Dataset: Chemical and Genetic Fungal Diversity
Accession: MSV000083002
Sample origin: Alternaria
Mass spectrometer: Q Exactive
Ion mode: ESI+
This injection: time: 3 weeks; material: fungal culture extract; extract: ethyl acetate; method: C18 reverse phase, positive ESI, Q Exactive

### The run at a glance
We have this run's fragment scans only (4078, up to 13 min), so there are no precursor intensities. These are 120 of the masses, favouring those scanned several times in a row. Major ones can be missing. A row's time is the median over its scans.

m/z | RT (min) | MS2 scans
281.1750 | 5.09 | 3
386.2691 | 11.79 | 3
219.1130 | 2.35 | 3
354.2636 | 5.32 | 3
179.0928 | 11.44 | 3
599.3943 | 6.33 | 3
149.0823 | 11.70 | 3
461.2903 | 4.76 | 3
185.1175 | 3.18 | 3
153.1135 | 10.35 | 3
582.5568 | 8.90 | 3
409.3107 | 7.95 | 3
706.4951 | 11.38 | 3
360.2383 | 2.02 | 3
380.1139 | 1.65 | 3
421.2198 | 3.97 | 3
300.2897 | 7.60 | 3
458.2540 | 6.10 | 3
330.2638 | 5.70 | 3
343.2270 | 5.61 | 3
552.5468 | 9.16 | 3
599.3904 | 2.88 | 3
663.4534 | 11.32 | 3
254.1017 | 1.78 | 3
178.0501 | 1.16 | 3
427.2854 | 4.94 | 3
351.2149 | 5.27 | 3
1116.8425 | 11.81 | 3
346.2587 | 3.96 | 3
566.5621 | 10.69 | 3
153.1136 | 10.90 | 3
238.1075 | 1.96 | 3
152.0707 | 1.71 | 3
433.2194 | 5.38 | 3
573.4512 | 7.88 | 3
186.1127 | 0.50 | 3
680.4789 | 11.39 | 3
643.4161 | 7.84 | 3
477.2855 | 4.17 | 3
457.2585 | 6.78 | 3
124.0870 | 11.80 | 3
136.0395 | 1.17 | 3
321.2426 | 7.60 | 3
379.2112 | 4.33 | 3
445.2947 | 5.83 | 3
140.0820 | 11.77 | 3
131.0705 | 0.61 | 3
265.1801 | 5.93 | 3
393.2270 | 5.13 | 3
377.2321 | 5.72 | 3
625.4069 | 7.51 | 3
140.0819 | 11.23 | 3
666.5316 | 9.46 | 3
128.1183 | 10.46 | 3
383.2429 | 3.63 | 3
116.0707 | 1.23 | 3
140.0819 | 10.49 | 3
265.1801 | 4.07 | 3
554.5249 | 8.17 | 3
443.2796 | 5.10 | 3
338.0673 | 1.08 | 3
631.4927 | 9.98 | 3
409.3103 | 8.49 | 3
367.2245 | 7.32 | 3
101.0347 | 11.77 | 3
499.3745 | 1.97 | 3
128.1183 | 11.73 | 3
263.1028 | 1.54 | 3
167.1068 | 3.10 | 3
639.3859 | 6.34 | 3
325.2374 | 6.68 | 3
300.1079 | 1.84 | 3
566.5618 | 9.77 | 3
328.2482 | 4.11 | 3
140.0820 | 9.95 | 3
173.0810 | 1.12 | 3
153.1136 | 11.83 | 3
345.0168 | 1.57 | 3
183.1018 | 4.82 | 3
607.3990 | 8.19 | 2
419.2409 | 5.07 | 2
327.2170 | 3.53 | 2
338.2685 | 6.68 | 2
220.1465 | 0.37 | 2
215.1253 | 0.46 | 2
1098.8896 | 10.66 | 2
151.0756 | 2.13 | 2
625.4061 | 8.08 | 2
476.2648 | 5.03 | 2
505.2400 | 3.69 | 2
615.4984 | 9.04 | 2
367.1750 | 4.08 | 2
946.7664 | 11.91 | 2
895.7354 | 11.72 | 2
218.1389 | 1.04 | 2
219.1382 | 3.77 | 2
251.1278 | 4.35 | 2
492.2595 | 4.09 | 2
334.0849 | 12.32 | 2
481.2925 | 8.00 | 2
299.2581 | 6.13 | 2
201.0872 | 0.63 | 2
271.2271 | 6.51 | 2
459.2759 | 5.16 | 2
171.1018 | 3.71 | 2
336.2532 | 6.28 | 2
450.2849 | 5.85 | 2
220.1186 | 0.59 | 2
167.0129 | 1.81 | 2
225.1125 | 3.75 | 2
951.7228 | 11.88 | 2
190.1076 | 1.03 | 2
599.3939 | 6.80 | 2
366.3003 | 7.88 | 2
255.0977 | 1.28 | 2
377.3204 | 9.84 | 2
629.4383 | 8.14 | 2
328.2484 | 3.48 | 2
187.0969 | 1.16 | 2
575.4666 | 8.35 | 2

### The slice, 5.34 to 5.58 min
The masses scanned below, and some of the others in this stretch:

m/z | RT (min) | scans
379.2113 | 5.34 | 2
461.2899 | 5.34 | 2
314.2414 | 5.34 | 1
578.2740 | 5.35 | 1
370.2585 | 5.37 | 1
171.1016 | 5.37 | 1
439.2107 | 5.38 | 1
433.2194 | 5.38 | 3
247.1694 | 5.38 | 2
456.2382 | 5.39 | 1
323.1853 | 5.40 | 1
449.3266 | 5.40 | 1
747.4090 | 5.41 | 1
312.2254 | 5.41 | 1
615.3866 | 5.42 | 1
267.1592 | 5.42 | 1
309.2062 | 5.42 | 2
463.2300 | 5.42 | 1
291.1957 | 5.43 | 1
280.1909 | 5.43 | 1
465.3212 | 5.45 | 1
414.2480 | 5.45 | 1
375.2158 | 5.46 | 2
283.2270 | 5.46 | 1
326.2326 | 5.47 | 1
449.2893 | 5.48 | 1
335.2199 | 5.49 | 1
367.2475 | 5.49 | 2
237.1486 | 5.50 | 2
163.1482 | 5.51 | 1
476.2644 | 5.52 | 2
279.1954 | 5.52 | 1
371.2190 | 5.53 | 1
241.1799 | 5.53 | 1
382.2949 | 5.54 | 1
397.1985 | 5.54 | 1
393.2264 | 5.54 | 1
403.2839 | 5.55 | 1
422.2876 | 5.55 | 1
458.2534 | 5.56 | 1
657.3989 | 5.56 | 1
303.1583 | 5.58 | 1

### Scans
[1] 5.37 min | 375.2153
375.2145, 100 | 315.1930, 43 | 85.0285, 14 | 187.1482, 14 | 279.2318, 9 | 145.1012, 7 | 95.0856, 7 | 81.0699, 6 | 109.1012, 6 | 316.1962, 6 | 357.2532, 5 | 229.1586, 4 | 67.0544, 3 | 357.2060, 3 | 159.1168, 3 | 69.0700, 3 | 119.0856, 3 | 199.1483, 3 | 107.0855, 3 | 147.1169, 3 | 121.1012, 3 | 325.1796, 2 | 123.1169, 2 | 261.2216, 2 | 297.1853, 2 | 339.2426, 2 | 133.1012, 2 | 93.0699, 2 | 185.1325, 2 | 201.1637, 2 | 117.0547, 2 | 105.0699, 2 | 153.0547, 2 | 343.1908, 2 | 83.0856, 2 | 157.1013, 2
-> Likely formula C20H32O5 ([M+Na]+, ion C20H32NaO5+). (p = 0.95).
Fragment ions:
  67.0544 = C5H7+
  69.0700 = C5H9+
  81.0699 = C6H9+
  83.0856 = C6H11+
  85.0285 = C4H5O2+
  93.0699 = C7H9+
  95.0856 = C7H11+
  105.0699 = C8H9+
  107.0855 = C8H11+
  109.1012 = C8H13+
  117.0547 = C5H9O3+
  119.0856 = C9H11+
  123.1169 = C9H15+
  145.1012 = C11H13+
  147.1169 = C11H15+
  153.0547 = C8H9O3+
  157.1013 = C12H13+
  159.1168 = C12H15+
  185.1325 = C14H17+
  187.1482 = C14H19+
  199.1483 = C15H19+
  201.1637 = C15H21+
  229.1586 = C16H21O+
  261.2216 = C18H29O+
  279.2318 = C18H31O2+ loss of C2HNaO3
  297.1853 = C20H25O2+
  315.1930 = C18H28NaO3+ loss of C2H4O2
  375.2145 = precursor

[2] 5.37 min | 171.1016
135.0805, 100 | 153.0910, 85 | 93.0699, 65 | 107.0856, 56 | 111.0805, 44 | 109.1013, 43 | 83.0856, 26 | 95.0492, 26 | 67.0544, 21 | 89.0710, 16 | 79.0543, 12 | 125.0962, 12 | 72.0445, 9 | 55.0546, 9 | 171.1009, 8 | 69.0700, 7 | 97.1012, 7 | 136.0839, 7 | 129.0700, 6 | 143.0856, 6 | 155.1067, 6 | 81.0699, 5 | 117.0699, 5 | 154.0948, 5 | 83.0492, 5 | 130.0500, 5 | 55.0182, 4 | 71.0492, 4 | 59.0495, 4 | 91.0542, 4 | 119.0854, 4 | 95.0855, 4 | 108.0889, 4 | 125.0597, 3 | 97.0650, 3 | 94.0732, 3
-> Likely formula C9H14O3 ([M+H]+, ion C9H15O3+). (p = 0.95).
Chance of each structure for C9H14O3 [M+H]+:
  0.22 5-(4-oxopentyl)oxolan-2-one, CC(=O)CCCC1CCC(=O)O1
  0.08 6-(3-oxobutyl)oxan-2-one, CC(=O)CCC1CCCC(=O)O1
  0.70 none of these
Fragment ions:
  55.0182 = C3H3O+
  55.0546 = C4H7+
  59.0495 = C3H7O+
  67.0544 = C5H7+
  69.0700 = C5H9+
  71.0492 = C4H7O+
  79.0543 = C6H7+ loss of C3H8O3
  81.0699 = C6H9+ loss of C3H6O3
  83.0492 = C5H7O+ loss of C4H8O2
  83.0856 = C6H11+ loss of C3H4O3
  93.0699 = C7H9+ loss of C2H6O3
  95.0492 = C6H7O+ loss of C3H8O2
  97.1012 = C7H13+ loss of C2H2O3
  107.0856 = C8H11+ loss of CH2O2 + H2O
  109.1013 = C8H13+ loss of CH2O3
  111.0805 = C7H11O+ loss of C2H4O2
  117.0699 = C9H9+ loss of 3 H2O
  125.0962 = C8H13O+ loss of CH2O2
  135.0805 = C9H11O+ loss of 2 H2O
  153.0910 = C9H13O2+ loss of H2O
  171.1009 = precursor

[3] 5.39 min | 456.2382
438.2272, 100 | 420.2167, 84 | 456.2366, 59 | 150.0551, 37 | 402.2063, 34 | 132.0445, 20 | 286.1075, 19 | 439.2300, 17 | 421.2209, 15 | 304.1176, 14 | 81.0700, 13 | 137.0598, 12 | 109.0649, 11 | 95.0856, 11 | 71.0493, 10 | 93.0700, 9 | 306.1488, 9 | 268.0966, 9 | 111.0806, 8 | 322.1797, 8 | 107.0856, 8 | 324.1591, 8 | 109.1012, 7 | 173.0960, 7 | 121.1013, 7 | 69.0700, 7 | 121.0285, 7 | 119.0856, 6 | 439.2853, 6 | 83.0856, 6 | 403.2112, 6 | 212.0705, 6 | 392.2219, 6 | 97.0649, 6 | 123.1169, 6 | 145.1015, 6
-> Best ion formula, uncertain: C26H34NO6+. (p = 0.84).
Fragment ions:
  69.0700 = C5H9+
  71.0493 = C4H7O+
  81.0700 = C6H9+
  83.0856 = C6H11+
  93.0700 = C7H9+
  95.0856 = C7H11+
  97.0649 = C6H9O+
  107.0856 = C8H11+
  109.0649 = C7H9O+
  109.1012 = C8H13+
  111.0806 = C7H11O+
  119.0856 = C9H11+
  121.0285 = C7H5O2+
  123.1169 = C9H15+
  132.0445 = C8H6NO+
  137.0598 = C8H9O2+
  145.1015 = C11H13+
  150.0551 = C8H8NO2+
  173.0960 = C12H13O+
  212.0705 = C13H10NO2+
  268.0966 = C16H14NO3+
  286.1075 = C16H16NO4+
  304.1176 = C16H18NO5+
  306.1488 = C20H20NO2+
  322.1797 = C21H24NO2+
  324.1591 = C20H22NO3+
  392.2219 = C25H30NO3+ loss of CH2O2 + H2O
  402.2063 = C26H28NO3+ loss of 3 H2O
  420.2167 = C26H30NO4+ loss of 2 H2O
  438.2272 = C26H32NO5+ loss of H2O
  456.2366 = precursor

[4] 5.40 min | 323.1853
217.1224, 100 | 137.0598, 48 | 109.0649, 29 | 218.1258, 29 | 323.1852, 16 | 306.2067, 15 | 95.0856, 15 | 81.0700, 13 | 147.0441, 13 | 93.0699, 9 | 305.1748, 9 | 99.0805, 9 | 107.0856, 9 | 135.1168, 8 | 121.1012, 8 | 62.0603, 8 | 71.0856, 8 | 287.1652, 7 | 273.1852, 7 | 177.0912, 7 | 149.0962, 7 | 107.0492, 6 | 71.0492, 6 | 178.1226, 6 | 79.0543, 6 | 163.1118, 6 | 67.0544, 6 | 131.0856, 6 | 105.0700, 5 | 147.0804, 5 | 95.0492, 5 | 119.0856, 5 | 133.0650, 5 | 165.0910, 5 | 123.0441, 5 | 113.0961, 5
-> The ion is C18H27O5+. (p = 0.98).
Fragment ions:
  67.0544 = C5H7+
  71.0492 = C4H7O+
  71.0856 = C5H11+
  79.0543 = C6H7+
  81.0700 = C6H9+
  93.0699 = C7H9+
  95.0492 = C6H7O+
  95.0856 = C7H11+
  99.0805 = C6H11O+
  105.0700 = C8H9+
  107.0492 = C7H7O+
  107.0856 = C8H11+
  109.0649 = C7H9O+
  113.0961 = C7H13O+
  119.0856 = C9H11+
  123.0441 = C7H7O2+
  131.0856 = C10H11+
  133.0650 = C9H9O+
  135.1168 = C10H15+
  137.0598 = C8H9O2+
  147.0441 = C9H7O2+
  147.0804 = C10H11O+
  149.0962 = C10H13O+
  163.1118 = C11H15O+
  165.0910 = C10H13O2+
  177.0912 = C11H13O2+
  217.1224 = C14H17O2+
  287.1652 = C18H23O3+ loss of 2 H2O
  305.1748 = C18H25O4+ loss of H2O
  323.1852 = precursor

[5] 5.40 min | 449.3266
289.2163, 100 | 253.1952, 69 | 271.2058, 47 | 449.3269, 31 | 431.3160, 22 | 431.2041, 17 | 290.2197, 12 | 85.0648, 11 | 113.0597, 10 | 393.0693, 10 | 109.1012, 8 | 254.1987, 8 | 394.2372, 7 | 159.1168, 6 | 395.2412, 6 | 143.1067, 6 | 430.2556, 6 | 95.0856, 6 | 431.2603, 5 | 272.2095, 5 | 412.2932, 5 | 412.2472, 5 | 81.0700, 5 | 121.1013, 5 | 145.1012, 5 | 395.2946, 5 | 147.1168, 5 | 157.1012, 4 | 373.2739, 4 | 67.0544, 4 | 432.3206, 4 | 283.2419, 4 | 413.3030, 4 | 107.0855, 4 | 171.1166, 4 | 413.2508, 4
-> Likely formula C27H44O5 ([M+H]+, ion C27H45O5+). (p = 0.97). Class: Steroids and steroid derivatives.
Fragment ions:
  67.0544 = C5H7+
  81.0700 = C6H9+
  85.0648 = C5H9O+
  95.0856 = C7H11+
  109.1012 = C8H13+
  113.0597 = C6H9O2+
  143.1067 = C8H15O2+
  145.1012 = C11H13+
  147.1168 = C11H15+
  157.1012 = C12H13+
  159.1168 = C12H15+
  271.2058 = C19H27O+
  283.2419 = C21H31+
  289.2163 = C19H29O2+
  373.2739 = C24H37O3+ loss of C3H8O2
  395.2946 = C27H39O2+ loss of 3 H2O
  431.3160 = C27H43O4+ loss of H2O
  449.3269 = precursor

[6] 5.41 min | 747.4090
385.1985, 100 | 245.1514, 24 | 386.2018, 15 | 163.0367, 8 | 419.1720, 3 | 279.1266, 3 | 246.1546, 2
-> The ion is C42H60NaO10+. (p = 0.97). Class: Naphthopyrans.
Fragment ions:
  163.0367 = C7H8NaO3+
  245.1514 = C14H22NaO2+
  385.1985 = C21H30NaO5+

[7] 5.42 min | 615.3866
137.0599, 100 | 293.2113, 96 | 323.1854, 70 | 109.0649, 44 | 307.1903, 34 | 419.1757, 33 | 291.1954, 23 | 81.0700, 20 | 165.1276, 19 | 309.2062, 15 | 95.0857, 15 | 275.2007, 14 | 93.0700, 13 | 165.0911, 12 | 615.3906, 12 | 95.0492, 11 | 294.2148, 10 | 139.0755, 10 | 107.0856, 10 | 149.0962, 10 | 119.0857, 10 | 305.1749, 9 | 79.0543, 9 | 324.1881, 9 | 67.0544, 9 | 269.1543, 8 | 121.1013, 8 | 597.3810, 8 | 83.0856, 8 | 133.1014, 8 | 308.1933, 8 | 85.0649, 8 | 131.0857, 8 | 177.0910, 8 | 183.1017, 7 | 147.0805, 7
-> Ranked ion formulas (unconfirmed): C29H60O11P+, score 0.15; C34H56NaO8+, score 0.13. Small ions: 165.1276 C11H17O+, 149.0962 C10H13O+, 139.0755 C8H11O2+, 137.0599 C8H9O2+, 131.0857 C10H11+, 119.0857 C9H11+, 109.0649 C7H9O+, 107.0856 C8H11+, 95.0857 C7H11+, 95.0492 C6H7O+, 93.0700 C7H9+, 85.0649 C5H9O+, 83.0856 C6H11+, 81.0700 C6H9+, 79.0543 C6H7+, 67.0544 C5H7+.

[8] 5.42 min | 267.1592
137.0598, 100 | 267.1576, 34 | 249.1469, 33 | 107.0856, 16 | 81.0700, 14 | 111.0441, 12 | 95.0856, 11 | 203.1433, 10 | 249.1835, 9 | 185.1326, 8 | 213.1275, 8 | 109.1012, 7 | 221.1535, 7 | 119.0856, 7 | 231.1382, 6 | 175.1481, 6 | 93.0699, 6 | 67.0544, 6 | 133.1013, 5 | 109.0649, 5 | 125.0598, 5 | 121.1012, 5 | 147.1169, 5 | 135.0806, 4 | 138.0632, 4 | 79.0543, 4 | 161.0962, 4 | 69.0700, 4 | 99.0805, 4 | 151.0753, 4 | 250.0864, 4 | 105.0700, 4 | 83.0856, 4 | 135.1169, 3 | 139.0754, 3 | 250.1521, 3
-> The ion is C15H23O4+. (p = 1.00).
Fragment ions:
  67.0544 = C5H7+
  69.0700 = C5H9+
  79.0543 = C6H7+
  81.0700 = C6H9+
  93.0699 = C7H9+
  95.0856 = C7H11+
  99.0805 = C6H11O+
  107.0856 = C8H11+
  109.0649 = C7H9O+
  109.1012 = C8H13+
  111.0441 = C6H7O2+
  119.0856 = C9H11+
  125.0598 = C7H9O2+
  135.0806 = C9H11O+
  137.0598 = C8H9O2+
  147.1169 = C11H15+
  161.0962 = C11H13O+
  175.1481 = C13H19+ loss of C2H4O4
  185.1326 = C14H17+
  203.1433 = C14H19O+ loss of CH2O2 + H2O
  213.1275 = C15H17O+ loss of 3 H2O
  221.1535 = C14H21O2+ loss of CH2O2
  231.1382 = C15H19O2+ loss of 2 H2O
  267.1576 = precursor

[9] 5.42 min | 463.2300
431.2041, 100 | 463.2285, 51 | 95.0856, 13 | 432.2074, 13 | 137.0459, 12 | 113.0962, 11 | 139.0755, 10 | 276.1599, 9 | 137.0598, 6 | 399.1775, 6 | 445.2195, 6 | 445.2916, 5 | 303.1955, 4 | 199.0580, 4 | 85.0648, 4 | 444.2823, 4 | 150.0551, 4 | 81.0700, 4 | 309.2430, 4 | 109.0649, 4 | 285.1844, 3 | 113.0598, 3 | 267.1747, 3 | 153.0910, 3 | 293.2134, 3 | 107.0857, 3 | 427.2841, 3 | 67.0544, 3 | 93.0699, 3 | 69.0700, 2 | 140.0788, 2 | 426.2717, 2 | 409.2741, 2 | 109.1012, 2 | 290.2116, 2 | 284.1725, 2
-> Likely formula C23H36O8 ([M+Na]+, ion C23H36NaO8+). (p = 0.94).
Fragment ions:
  85.0648 = C5H9O+
  95.0856 = C7H11+
  113.0962 = C7H13O+
  137.0598 = C8H9O2+
  139.0755 = C8H11O2+
  199.0580 = C7H12NaO5+
  303.1955 = C19H27O3+
  431.2041 = C22H32NaO7+ loss of CH4O
  445.2195 = C23H34NaO7+ loss of H2O
  463.2285 = precursor

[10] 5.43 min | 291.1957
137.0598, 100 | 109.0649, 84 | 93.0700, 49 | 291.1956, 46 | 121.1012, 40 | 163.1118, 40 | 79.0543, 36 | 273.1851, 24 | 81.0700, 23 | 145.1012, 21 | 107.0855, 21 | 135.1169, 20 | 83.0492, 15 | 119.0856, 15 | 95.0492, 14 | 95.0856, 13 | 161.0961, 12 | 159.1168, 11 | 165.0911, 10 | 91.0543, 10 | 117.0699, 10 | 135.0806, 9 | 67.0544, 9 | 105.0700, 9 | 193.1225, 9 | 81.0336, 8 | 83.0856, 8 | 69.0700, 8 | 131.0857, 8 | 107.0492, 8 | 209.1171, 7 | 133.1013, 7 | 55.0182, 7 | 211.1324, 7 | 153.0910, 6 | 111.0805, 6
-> The ion is C18H27O3+. (p = 1.00).
Fragment ions:
  55.0182 = C3H3O+
  67.0544 = C5H7+
  69.0700 = C5H9+
  79.0543 = C6H7+
  81.0336 = C5H5O+
  81.0700 = C6H9+
  83.0492 = C5H7O+
  83.0856 = C6H11+
  91.0543 = C7H7+
  93.0700 = C7H9+
  95.0492 = C6H7O+
  95.0856 = C7H11+
  105.0700 = C8H9+
  107.0492 = C7H7O+
  107.0855 = C8H11+
  109.0649 = C7H9O+
  111.0805 = C7H11O+
  117.0699 = C9H9+
  119.0856 = C9H11+
  131.0857 = C10H11+
  135.0806 = C9H11O+
  135.1169 = C10H15+
  137.0598 = C8H9O2+
  145.1012 = C11H13+
  153.0910 = C9H13O2+
  159.1168 = C12H15+
  161.0961 = C11H13O+
  163.1118 = C11H15O+
  165.0911 = C10H13O2+
  193.1225 = C12H17O2+ loss of C6H10O
  209.1171 = C12H17O3+ loss of C6H10
  211.1324 = C12H19O3+ loss of C6H8
  273.1851 = C18H25O2+ loss of H2O
  291.1956 = precursor

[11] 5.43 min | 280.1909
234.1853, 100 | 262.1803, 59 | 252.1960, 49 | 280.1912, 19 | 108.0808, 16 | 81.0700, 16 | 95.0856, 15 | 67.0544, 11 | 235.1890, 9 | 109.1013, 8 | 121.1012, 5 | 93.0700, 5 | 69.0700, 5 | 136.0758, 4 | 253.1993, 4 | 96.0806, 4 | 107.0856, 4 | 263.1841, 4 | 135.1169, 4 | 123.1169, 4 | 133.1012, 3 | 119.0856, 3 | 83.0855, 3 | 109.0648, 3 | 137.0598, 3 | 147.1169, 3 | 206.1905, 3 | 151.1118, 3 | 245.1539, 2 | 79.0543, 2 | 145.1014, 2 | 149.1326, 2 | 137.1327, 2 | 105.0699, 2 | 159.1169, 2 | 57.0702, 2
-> The ion is C16H26NO3+. (p = 1.00).
Fragment ions:
  67.0544 = C5H7+
  69.0700 = C5H9+
  81.0700 = C6H9+
  93.0700 = C7H9+
  95.0856 = C7H11+
  96.0806 = C6H10N+
  107.0856 = C8H11+
  108.0808 = C7H10N+
  109.1013 = C8H13+
  136.0758 = C8H10NO+
  234.1853 = C15H24NO+ loss of CH2O2
  252.1960 = C15H26NO2+ loss of CO
  262.1803 = C16H24NO2+ loss of H2O
  280.1912 = precursor

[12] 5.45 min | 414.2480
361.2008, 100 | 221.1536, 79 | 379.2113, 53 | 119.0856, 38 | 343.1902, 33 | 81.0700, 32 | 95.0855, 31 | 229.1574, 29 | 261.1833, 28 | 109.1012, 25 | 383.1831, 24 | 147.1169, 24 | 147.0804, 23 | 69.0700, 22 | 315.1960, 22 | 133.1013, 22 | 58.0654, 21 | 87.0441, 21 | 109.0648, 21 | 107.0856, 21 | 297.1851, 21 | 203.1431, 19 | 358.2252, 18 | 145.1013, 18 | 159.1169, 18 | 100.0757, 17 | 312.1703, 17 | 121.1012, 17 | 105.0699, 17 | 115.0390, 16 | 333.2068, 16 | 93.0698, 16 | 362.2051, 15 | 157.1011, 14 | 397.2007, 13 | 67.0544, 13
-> The ion is C21H36NO7+. (p = 0.98).
Fragment ions:
  67.0544 = C5H7+
  69.0700 = C5H9+
  81.0700 = C6H9+
  87.0441 = C4H7O2+
  93.0698 = C7H9+
  95.0855 = C7H11+
  105.0699 = C8H9+
  107.0856 = C8H11+
  109.0648 = C7H9O+
  109.1012 = C8H13+
  115.0390 = C5H7O3+
  119.0856 = C9H11+
  145.1013 = C11H13+
  147.0804 = C10H11O+
  147.1169 = C11H15+
  157.1011 = C12H13+
  159.1169 = C12H15+
  203.1431 = C14H19O+
  221.1536 = C14H21O2+
  297.1851 = C20H25O2+
  315.1960 = C20H27O3+
  333.2068 = C20H29O4+
  343.1902 = C21H27O4+
  361.2008 = C21H29O5+ loss of 2 H2O + NH3
  379.2113 = C21H31O6+ loss of H2O + NH3

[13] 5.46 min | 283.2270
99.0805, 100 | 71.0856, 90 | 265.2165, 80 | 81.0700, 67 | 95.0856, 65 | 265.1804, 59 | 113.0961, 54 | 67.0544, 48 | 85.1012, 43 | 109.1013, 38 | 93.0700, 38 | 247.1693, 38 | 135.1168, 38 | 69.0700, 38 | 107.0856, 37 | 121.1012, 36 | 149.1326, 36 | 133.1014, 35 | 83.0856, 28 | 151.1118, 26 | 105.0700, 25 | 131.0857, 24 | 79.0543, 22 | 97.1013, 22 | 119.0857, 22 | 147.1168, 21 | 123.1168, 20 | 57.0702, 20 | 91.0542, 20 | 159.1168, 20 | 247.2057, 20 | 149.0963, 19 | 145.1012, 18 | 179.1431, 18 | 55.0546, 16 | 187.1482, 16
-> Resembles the [M+H-H2O]+ spectrum of FA 18:1;O2 (m/z 297.2424); the precursor differs by -CH2. Ion formula C17H31O3+. The scaffold is a hypothesis.
Fragment ions:
  55.0546 = C4H7+
  57.0702 = C4H9+
  67.0544 = C5H7+
  69.0700 = C5H9+
  71.0856 = C5H11+
  79.0543 = C6H7+
  81.0700 = C6H9+
  83.0856 = C6H11+
  85.1012 = C6H13+
  91.0542 = C7H7+
  93.0700 = C7H9+
  95.0856 = C7H11+
  97.1013 = C7H13+
  99.0805 = C6H11O+
  105.0700 = C8H9+
  107.0856 = C8H11+
  109.1013 = C8H13+
  113.0961 = C7H13O+
  119.0857 = C9H11+
  123.1168 = C9H15+
  131.0857 = C10H11+
  135.1168 = C10H15+
  145.1012 = C11H13+
  147.1168 = C11H15+
  149.0963 = C10H13O+
  149.1326 = C11H17+
  151.1118 = C10H15O+
  247.2057 = C17H27O+ loss of 2 H2O
  265.2165 = C17H29O2+ loss of H2O

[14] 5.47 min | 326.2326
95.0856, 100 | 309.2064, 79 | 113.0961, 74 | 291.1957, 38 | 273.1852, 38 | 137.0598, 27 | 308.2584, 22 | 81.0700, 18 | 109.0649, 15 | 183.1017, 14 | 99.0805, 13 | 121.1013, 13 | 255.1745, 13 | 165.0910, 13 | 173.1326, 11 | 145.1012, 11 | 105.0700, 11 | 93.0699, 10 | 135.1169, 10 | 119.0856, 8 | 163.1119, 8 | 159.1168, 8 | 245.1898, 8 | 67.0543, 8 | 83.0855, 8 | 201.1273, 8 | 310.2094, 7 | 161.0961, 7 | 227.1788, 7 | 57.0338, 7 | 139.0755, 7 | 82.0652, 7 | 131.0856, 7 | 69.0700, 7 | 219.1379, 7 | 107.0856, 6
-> The ion is C18H32NO4+. (p = 1.00).
Fragment ions:
  57.0338 = C3H5O+
  67.0543 = C5H7+
  69.0700 = C5H9+
  81.0700 = C6H9+
  83.0855 = C6H11+
  93.0699 = C7H9+
  95.0856 = C7H11+
  99.0805 = C6H11O+
  105.0700 = C8H9+
  107.0856 = C8H11+
  109.0649 = C7H9O+
  113.0961 = C7H13O+
  119.0856 = C9H11+
  131.0856 = C10H11+
  135.1169 = C10H15+
  137.0598 = C8H9O2+
  139.0755 = C8H11O2+
  145.1012 = C11H13+
  159.1168 = C12H15+
  161.0961 = C11H13O+
  163.1119 = C11H15O+
  165.0910 = C10H13O2+
  173.1326 = C13H17+
  183.1017 = C10H15O3+
  227.1788 = C17H23+
  245.1898 = C17H25O+
  255.1745 = C18H23O+
  273.1852 = C18H25O2+ loss of 2 H2O + NH3
  291.1957 = C18H27O3+ loss of H2O + NH3
  309.2064 = C18H29O4+ loss of NH3

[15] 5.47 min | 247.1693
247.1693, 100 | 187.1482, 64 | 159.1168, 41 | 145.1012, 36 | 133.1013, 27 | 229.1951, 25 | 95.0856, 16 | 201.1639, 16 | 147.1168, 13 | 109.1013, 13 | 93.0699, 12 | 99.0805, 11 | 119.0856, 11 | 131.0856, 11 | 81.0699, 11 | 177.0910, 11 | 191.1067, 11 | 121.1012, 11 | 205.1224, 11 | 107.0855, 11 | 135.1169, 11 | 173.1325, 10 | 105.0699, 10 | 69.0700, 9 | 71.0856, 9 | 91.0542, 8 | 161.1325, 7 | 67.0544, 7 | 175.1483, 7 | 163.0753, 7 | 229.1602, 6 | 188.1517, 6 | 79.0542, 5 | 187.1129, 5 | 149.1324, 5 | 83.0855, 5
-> The ion is C16H23O2+. (p = 1.00).
Fragment ions:
  67.0544 = C5H7+
  69.0700 = C5H9+
  71.0856 = C5H11+
  79.0542 = C6H7+
  81.0699 = C6H9+
  83.0855 = C6H11+
  91.0542 = C7H7+
  93.0699 = C7H9+
  95.0856 = C7H11+
  99.0805 = C6H11O+
  105.0699 = C8H9+
  107.0855 = C8H11+
  109.1013 = C8H13+
  119.0856 = C9H11+
  131.0856 = C10H11+
  135.1169 = C10H15+
  145.1012 = C11H13+
  147.1168 = C11H15+
  149.1324 = C11H17+ loss of C5H6O2
  159.1168 = C12H15+ loss of C4H8O2
  161.1325 = C12H17+ loss of C4H6O2
  163.0753 = C10H11O2+ loss of C6H12
  173.1325 = C13H17+ loss of C3H6O2
  175.1483 = C13H19+ loss of C3H4O2
  177.0910 = C11H13O2+ loss of C5H10
  187.1482 = C14H19+ loss of C2H4O2
  191.1067 = C12H15O2+ loss of C4H8
  201.1639 = C15H21+ loss of CH2O2
  205.1224 = C13H17O2+ loss of C3H6
  247.1693 = precursor

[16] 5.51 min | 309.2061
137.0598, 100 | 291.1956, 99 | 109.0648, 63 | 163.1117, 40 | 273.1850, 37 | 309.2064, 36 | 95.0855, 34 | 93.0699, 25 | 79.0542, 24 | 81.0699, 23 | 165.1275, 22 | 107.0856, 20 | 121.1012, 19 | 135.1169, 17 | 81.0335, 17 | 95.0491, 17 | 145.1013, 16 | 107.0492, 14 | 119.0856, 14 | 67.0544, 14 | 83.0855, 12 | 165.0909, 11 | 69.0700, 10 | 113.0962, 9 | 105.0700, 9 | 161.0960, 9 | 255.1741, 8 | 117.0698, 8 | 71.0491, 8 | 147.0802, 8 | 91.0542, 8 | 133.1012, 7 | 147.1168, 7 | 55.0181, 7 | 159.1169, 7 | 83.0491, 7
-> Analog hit: FA 18:2;O3 | [M+H-2H2O]+ | delta +15.9949 | +O. That gives C18H29O4+. The scaffold is a hypothesis.
Fragment ions:
  55.0181 = C3H3O+
  67.0544 = C5H7+
  69.0700 = C5H9+
  71.0491 = C4H7O+
  79.0542 = C6H7+
  81.0699 = C6H9+
  83.0491 = C5H7O+
  83.0855 = C6H11+
  91.0542 = C7H7+
  93.0699 = C7H9+
  95.0491 = C6H7O+
  95.0855 = C7H11+
  105.0700 = C8H9+
  107.0492 = C7H7O+
  107.0856 = C8H11+
  109.0648 = C7H9O+
  113.0962 = C7H13O+
  117.0698 = C9H9+
  119.0856 = C9H11+
  135.1169 = C10H15+
  137.0598 = C8H9O2+
  145.1013 = C11H13+
  147.0802 = C10H11O+
  147.1168 = C11H15+
  159.1169 = C12H15+
  161.0960 = C11H13O+
  163.1117 = C11H15O+
  165.0909 = C10H13O2+
  165.1275 = C11H17O+
  255.1741 = C18H23O+ loss of 3 H2O
  273.1850 = C18H25O2+ loss of 2 H2O
  291.1956 = C18H27O3+ loss of H2O
  309.2064 = precursor

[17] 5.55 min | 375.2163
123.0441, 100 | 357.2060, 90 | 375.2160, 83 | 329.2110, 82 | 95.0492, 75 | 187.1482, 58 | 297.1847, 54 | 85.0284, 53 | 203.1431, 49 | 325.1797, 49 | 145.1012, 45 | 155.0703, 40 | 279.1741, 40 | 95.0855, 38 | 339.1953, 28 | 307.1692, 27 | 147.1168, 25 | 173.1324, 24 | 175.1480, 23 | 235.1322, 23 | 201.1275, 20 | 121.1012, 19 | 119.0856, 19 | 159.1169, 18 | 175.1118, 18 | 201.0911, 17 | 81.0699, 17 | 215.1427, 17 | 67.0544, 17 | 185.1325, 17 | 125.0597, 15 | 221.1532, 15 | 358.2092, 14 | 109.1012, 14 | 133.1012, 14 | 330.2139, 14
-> The ion is C22H31O5+. (p = 1.00).
Fragment ions:
  67.0544 = C5H7+
  81.0699 = C6H9+
  85.0284 = C4H5O2+
  95.0492 = C6H7O+
  95.0855 = C7H11+
  109.1012 = C8H13+
  119.0856 = C9H11+
  123.0441 = C7H7O2+
  125.0597 = C7H9O2+
  145.1012 = C11H13+
  147.1168 = C11H15+
  155.0703 = C8H11O3+
  159.1169 = C12H15+
  173.1324 = C13H17+
  175.1118 = C12H15O+
  175.1480 = C13H19+
  185.1325 = C14H17+
  187.1482 = C14H19+
  201.0911 = C13H13O2+
  201.1275 = C14H17O+
  203.1431 = C14H19O+
  215.1427 = C15H19O+
  221.1532 = C14H21O2+
  235.1322 = C14H19O3+
  279.1741 = C20H23O+
  297.1847 = C20H25O2+ loss of C2H6O3
  307.1692 = C21H23O2+
  325.1797 = C21H25O3+
  329.2110 = C21H29O3+ loss of CH2O2
  339.1953 = C22H27O3+ loss of 2 H2O
  357.2060 = C22H29O4+ loss of H2O
  375.2160 = precursor

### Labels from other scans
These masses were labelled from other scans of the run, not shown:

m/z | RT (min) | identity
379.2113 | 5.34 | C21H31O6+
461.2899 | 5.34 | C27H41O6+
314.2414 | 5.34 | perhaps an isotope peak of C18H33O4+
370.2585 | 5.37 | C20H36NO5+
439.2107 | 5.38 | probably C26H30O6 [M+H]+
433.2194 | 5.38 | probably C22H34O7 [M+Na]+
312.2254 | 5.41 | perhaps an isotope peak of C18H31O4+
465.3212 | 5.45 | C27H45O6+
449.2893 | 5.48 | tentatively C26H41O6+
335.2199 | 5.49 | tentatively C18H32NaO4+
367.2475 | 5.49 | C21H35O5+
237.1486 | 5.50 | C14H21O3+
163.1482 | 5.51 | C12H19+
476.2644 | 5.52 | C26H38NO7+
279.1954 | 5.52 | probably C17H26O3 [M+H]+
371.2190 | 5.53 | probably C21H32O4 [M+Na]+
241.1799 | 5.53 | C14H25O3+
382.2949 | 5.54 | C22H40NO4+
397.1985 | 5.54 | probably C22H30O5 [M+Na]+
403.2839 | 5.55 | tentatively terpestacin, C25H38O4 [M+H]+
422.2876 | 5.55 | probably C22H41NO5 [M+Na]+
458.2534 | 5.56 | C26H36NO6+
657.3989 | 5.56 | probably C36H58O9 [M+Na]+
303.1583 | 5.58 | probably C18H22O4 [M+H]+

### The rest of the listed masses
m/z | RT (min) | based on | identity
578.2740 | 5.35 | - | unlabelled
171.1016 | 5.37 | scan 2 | probably C9H14O3 [M+H]+
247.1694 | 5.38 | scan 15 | C16H23O2+
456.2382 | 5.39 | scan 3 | tentatively C26H34NO6+
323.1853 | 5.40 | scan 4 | C18H27O5+
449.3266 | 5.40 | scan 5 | probably C27H44O5 [M+H]+
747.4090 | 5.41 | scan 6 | C42H60NaO10+
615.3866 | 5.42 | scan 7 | unlabelled
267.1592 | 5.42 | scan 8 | C15H23O4+
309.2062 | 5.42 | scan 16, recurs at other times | C18H29O4+ (perhaps background, or a peak's tail)
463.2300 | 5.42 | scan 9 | probably C23H36O8 [M+Na]+
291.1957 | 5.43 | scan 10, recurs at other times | C18H27O3+ (perhaps background, or a peak's tail)
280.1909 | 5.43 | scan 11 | C16H26NO3+
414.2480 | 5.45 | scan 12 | C21H36NO7+
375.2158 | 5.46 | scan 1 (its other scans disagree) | probably C20H32O5 [M+Na]+
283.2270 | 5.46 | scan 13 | C17H31O3+
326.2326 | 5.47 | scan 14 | C18H32NO4+
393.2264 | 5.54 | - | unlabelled